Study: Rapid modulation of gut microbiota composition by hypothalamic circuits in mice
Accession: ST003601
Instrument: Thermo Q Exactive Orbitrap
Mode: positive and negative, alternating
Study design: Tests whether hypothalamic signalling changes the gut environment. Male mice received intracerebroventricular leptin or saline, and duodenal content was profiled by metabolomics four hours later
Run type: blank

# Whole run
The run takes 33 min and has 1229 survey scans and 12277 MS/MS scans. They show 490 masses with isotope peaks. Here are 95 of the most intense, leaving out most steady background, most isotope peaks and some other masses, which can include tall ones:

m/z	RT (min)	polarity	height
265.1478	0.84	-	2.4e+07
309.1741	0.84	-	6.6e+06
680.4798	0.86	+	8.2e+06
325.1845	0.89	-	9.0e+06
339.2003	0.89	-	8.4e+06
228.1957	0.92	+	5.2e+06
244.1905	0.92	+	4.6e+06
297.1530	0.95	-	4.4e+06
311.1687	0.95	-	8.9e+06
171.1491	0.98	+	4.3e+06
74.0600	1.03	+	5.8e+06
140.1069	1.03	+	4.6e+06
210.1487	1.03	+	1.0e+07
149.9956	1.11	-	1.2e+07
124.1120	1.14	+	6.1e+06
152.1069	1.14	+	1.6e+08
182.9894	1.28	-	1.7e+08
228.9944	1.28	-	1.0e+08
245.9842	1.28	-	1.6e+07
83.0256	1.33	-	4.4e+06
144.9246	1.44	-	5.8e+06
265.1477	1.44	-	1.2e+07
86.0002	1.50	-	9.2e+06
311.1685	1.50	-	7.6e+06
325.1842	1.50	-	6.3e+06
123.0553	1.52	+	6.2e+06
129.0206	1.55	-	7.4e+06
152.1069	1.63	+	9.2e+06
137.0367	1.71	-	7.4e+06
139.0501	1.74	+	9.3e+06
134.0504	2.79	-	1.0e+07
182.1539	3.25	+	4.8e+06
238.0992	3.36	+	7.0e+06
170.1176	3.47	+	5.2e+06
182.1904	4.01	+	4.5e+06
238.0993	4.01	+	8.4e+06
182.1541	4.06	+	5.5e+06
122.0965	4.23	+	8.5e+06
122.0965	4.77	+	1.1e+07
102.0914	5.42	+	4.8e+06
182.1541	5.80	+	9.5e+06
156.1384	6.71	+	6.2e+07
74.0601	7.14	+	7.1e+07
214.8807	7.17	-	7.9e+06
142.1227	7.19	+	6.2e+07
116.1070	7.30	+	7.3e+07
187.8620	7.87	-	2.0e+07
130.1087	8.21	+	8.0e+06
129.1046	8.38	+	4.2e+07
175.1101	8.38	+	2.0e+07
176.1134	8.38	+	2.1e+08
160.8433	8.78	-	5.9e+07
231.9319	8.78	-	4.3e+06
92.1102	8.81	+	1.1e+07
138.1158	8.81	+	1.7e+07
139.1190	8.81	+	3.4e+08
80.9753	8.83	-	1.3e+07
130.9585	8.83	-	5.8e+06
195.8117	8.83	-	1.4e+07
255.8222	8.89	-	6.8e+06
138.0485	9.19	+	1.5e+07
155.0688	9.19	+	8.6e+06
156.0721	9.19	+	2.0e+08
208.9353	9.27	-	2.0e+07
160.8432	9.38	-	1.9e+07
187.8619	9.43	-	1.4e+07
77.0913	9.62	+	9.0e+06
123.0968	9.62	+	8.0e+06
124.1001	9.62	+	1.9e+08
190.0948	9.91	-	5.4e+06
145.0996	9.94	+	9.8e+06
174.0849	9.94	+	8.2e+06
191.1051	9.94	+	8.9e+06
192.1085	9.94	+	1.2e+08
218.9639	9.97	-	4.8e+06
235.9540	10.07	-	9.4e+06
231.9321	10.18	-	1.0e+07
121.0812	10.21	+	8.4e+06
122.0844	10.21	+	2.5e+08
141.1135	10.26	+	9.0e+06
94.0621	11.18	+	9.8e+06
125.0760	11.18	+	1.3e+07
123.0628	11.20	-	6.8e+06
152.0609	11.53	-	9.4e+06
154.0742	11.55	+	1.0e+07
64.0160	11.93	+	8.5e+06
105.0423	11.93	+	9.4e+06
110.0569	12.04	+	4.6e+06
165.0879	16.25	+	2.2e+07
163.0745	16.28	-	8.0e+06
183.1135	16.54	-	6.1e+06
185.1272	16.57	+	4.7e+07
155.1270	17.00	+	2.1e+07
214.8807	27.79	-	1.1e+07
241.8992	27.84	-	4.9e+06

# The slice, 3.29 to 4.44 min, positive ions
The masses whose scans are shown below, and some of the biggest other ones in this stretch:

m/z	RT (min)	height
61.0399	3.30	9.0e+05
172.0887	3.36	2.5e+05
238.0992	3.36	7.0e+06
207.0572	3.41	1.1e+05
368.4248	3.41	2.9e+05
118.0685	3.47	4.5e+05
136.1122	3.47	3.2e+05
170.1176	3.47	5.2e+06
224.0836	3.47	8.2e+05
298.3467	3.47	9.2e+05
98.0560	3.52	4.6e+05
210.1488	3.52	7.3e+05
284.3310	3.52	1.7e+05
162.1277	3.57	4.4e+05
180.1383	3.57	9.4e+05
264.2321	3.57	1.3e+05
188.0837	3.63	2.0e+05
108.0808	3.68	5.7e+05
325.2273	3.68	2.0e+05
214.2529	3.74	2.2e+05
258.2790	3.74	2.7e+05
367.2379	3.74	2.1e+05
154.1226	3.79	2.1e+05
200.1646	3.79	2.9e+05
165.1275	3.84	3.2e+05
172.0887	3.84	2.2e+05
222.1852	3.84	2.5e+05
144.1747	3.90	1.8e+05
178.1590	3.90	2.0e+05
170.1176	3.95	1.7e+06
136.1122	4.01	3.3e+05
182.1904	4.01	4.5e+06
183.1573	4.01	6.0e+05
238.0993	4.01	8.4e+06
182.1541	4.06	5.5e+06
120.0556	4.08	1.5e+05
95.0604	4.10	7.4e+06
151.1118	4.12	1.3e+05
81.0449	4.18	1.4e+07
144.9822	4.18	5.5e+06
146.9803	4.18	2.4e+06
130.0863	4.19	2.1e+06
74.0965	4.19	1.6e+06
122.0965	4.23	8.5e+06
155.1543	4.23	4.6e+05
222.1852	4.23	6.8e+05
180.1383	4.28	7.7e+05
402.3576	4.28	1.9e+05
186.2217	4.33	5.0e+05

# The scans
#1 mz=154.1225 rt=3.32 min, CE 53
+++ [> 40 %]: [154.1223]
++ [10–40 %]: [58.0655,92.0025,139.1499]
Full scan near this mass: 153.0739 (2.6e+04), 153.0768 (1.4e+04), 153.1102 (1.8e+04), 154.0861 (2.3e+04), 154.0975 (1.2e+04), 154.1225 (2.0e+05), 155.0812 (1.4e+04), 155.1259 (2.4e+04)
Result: Best ion formula, uncertain: C9H16NO+.

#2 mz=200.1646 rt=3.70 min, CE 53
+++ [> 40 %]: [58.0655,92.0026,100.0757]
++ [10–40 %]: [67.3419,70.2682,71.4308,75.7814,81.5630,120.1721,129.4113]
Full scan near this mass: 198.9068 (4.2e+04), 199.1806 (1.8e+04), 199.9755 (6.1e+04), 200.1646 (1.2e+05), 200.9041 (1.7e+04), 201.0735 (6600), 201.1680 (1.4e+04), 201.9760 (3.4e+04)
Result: The ion is C11H22NO2+. Much of the strong signal is not assigned to this ion.

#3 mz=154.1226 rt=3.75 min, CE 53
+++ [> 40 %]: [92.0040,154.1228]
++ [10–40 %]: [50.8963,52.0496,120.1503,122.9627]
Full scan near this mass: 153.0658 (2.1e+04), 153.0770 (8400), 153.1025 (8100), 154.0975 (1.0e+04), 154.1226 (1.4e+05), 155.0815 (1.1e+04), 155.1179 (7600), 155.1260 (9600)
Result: The ion is C9H16NO+. A better scan would help confirm this. Much of the strong signal is not assigned to this ion.

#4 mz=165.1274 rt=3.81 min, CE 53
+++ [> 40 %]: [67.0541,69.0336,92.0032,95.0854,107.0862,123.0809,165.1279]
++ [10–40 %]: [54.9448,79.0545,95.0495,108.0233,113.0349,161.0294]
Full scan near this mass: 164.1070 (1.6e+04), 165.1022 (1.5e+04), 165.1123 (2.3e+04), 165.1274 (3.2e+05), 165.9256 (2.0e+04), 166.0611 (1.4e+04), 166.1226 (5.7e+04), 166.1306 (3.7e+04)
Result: Best ion formula, uncertain: C11H17O+. Confidence 0.86.
Chance of each structure for C11H16O [M+H]+:
- 0.11 2-but-3-enyl-3-methylcyclohex-2-en-1-one, C=CCCC1=C(C)CCCC1=O
- 0.06 3-ethenyl-2,4,4-trimethylcyclohex-2-en-1-one, C=CC1=C(C)C(=O)CCC1(C)C
- 0.03 1-(4-methylcyclohexen-1-yl)but-2-en-1-one, CC=CC(=O)C1=CCC(C)CC1
- 0.80 not listed
Assigned peaks:
- 67.0541 C5H7+
- 69.0336 C4H5O+
- 79.0545 C6H7+
- 95.0495 C6H7O+
- 95.0854 C7H11+
- 107.0862 C8H11+
- 123.0809 C8H11O+
- 165.1279 C11H17O+ (precursor)

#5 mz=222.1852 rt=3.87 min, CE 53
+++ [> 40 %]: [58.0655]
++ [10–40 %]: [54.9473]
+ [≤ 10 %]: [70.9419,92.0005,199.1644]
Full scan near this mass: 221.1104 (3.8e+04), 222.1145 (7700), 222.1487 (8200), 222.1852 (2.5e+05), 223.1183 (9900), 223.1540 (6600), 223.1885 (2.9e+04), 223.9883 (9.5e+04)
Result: The ion is C14H24NO+. Confidence 0.92.
Assigned peaks:
- 58.0655 C3H8N+

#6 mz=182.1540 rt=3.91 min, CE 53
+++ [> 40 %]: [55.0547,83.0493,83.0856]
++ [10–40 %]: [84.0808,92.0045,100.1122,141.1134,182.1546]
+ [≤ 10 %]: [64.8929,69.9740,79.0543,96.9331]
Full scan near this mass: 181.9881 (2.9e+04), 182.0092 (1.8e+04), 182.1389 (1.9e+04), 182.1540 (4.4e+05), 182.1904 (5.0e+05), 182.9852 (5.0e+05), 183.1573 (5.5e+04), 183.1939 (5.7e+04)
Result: Ion C11H20NO+, likely [M+H]+ of C11H19NO; structure open. Confidence 0.72. The spectrum may be mixed.
Assigned peaks:
- 55.0547 C4H7+
- 79.0543 C6H7+
- 83.0493 C5H7O+
- 83.0856 C6H11+
- 84.0808 C5H10N+
- 100.1122 C6H14N+
- 182.1546 C11H20NO+ (precursor)

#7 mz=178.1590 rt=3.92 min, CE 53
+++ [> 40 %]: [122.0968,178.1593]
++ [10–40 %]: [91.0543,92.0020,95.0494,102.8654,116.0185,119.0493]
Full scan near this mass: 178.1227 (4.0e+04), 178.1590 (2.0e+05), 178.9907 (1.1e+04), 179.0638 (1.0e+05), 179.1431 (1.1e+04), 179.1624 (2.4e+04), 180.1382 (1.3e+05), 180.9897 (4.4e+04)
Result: Best ion formula, uncertain: C12H20N+. Confidence 0.84.
Assigned peaks:
- 91.0543 C7H7+
- 122.0968 C8H12N+
- 178.1593 C12H20N+ (precursor)

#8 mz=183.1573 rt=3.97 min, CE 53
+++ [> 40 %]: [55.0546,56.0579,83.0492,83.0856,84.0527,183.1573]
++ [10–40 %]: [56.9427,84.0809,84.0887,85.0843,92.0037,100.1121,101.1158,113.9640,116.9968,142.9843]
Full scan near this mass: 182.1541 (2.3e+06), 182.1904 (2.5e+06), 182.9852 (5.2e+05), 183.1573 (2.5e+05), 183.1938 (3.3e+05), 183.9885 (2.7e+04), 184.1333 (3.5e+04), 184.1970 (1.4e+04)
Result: The ion is C11H20NO+. What was isolated is the M+1 isotope of that ion. The spectrum may be mixed.

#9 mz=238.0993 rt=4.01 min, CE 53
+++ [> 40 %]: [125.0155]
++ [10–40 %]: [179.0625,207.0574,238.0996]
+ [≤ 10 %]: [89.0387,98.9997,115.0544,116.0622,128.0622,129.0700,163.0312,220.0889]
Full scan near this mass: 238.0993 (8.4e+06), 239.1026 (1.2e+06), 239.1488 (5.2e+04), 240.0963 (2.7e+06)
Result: C13H16ClNO, seen as [M+H]+. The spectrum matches Ketamine, CNC1(c2ccccc2Cl)CCCCC1=O (MSI level 2). Compound class: Benzenoids > Benzene and substituted derivatives.
Assigned peaks:
- 115.0544 C9H7+
- 125.0155 C7H6Cl+ chlorobenzyl
- 129.0700 C10H9+
- 163.0312 C10H8Cl+
- 179.0625 C11H12Cl+
- 207.0574 C12H12ClO+
- 220.0889 C13H15ClN+
- 238.0996 C13H17ClNO+ (precursor)

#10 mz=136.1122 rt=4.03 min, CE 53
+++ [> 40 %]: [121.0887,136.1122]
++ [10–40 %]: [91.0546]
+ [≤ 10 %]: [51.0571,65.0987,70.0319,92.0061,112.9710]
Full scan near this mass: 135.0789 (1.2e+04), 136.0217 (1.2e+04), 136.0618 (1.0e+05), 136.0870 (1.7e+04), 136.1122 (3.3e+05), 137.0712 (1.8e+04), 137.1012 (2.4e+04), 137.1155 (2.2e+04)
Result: The ion is C9H14N+. Confidence 0.99.
Assigned peaks:
- 91.0546 C7H7+
- 121.0887 C8H11N+•
- 136.1122 C9H14N+ (precursor)

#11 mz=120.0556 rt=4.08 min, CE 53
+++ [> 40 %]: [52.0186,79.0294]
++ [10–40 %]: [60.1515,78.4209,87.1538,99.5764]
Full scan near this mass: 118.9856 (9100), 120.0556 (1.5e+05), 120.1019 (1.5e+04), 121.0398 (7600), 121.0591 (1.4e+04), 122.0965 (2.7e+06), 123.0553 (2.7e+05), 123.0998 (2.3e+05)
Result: The ion is C6H6N3+. Confidence 1.00.
Assigned peaks:
- 52.0186 C3H2N+
- 79.0294 C4H3N2+

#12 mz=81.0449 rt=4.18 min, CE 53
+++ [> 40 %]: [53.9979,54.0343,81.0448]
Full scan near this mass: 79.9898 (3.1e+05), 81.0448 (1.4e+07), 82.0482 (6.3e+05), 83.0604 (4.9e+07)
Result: Ion C4H5N2+, likely [M+H]+ of C4H4N2; structure open. A better scan would help confirm this. Confidence 0.71.
Assigned peaks:
- 54.0343 C3H4N+
- 81.0448 C4H5N2+ (precursor)

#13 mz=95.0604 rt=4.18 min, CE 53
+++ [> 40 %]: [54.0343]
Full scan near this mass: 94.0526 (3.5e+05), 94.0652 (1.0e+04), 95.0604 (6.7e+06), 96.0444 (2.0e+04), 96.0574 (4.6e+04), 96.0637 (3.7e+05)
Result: The ion is C5H7N2+. Confidence 1.00.
Assigned peaks:
- 54.0343 C3H4N+

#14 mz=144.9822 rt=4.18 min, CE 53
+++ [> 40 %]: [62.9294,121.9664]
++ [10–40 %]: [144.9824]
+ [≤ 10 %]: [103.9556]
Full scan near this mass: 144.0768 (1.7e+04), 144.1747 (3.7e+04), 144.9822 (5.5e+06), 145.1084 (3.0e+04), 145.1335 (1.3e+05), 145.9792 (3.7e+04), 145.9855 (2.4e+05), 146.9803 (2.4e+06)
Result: Reads as inorganic or metal-containing ion. Confidence 0.80.

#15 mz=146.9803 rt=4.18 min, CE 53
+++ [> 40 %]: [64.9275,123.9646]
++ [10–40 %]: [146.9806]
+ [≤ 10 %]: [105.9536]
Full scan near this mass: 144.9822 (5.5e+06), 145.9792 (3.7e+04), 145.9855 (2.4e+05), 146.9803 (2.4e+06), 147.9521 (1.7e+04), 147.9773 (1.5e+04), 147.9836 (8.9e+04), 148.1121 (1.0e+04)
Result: Reads as inorganic or metal-containing ion. Confidence 0.80.

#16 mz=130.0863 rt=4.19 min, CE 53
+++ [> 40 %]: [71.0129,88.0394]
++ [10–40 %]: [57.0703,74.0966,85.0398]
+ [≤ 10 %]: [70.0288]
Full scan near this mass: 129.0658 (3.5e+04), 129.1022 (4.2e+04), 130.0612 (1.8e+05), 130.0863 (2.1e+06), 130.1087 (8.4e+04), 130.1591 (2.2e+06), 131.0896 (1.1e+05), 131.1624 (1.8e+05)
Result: Ion C6H12NO2+, likely [M+H]+ of C6H11NO2; structure open. Confidence 0.95.
Chance of each structure for C6H11NO2 [M+H]+:
- 0.09 CC(C)NC(=O)C=CO (in silico)
- 0.03 3-propoxyprop-2-enamide, CCCOC=CC(N)=O
- 0.03 3-hydroxy-N-propylprop-2-enamide, CCCNC(=O)C=CO
- 0.85 not listed
Assigned peaks:
- 57.0703 C4H9+
- 70.0288 C3H4NO+
- 71.0129 C3H3O2+
- 74.0966 C4H12N+
- 88.0394 C3H6NO2+

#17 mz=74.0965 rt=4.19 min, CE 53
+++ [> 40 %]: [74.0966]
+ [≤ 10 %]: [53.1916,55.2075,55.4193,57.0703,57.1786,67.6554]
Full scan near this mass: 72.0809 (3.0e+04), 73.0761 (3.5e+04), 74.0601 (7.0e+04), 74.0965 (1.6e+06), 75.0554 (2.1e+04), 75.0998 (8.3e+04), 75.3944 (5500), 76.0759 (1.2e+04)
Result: The ion is C4H12N+. A better scan would help confirm this.

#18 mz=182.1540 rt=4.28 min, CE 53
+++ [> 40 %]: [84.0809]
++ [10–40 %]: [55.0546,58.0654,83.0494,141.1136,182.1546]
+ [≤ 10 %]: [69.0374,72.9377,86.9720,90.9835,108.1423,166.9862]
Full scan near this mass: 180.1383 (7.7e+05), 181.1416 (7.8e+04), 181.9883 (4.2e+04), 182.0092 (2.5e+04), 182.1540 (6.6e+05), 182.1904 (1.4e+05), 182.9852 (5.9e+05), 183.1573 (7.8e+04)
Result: The ion is C11H20NO+. Confidence 1.00.
Assigned peaks:
- 55.0546 C4H7+
- 58.0654 C3H8N+
- 83.0494 C5H7O+
- 84.0809 C5H10N+
- 182.1546 C11H20NO+ (precursor)

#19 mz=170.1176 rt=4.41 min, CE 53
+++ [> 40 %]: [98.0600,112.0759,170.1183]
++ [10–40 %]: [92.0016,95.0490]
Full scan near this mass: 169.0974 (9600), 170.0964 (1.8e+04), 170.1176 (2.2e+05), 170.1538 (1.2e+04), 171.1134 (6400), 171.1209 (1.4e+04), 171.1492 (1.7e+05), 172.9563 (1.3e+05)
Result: The ion is C9H16NO2+. Confidence 0.93.
Assigned peaks:
- 95.0490 C6H7O+
- 98.0600 C5H8NO+
- 112.0759 C6H10NO+
- 170.1183 C9H16NO2+ (precursor)

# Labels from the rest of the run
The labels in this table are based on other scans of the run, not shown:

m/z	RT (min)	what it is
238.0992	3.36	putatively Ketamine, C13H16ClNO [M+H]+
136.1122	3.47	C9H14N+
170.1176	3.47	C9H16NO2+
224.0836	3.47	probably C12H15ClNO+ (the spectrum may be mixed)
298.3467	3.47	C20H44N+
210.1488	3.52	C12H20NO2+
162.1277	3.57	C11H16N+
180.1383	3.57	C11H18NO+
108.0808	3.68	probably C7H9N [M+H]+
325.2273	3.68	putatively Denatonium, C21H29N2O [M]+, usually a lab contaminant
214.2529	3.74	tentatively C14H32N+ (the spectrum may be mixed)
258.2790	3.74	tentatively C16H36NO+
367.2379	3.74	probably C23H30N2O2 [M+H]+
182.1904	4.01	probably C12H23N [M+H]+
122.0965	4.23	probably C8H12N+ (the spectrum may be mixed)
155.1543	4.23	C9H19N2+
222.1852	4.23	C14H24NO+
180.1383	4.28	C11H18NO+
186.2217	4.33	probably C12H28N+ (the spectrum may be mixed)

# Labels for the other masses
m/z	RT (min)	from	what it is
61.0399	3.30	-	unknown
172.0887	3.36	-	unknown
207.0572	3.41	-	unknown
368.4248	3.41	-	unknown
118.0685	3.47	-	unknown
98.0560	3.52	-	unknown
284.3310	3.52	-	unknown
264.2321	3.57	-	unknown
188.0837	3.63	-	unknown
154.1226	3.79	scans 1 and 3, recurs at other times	tentatively C9H16NO+ (perhaps background, or a peak's tail)
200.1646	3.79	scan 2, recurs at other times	probably C11H22NO2+ (the spectrum may be mixed) (perhaps background, or a peak's tail)
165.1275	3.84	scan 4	tentatively C11H17O+
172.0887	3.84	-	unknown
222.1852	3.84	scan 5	C14H24NO+
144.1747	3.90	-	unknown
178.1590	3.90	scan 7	tentatively C12H20N+
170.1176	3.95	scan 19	C9H16NO2+
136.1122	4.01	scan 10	C9H14N+
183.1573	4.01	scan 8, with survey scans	probably an isotope peak of 182.1541
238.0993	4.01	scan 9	putatively Ketamine, C13H16ClNO [M+H]+
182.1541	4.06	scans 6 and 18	probably C11H19NO [M+H]+ (the spectrum may be mixed)
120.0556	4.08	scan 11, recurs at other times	C6H6N3+ (perhaps background, or a peak's tail)
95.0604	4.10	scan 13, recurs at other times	C5H7N2+ (perhaps background, or a peak's tail)
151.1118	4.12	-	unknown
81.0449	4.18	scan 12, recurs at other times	probably C4H4N2 [M+H]+ (perhaps background, or a peak's tail)
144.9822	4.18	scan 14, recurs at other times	probably an inorganic or metal-containing ion (perhaps background, or a peak's tail)
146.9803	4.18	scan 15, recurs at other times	probably an inorganic or metal-containing ion (perhaps background, or a peak's tail)
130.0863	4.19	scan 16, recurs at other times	probably C6H11NO2 [M+H]+ (perhaps background, or a peak's tail)
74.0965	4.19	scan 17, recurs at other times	probably C4H12N+ (perhaps background, or a peak's tail)
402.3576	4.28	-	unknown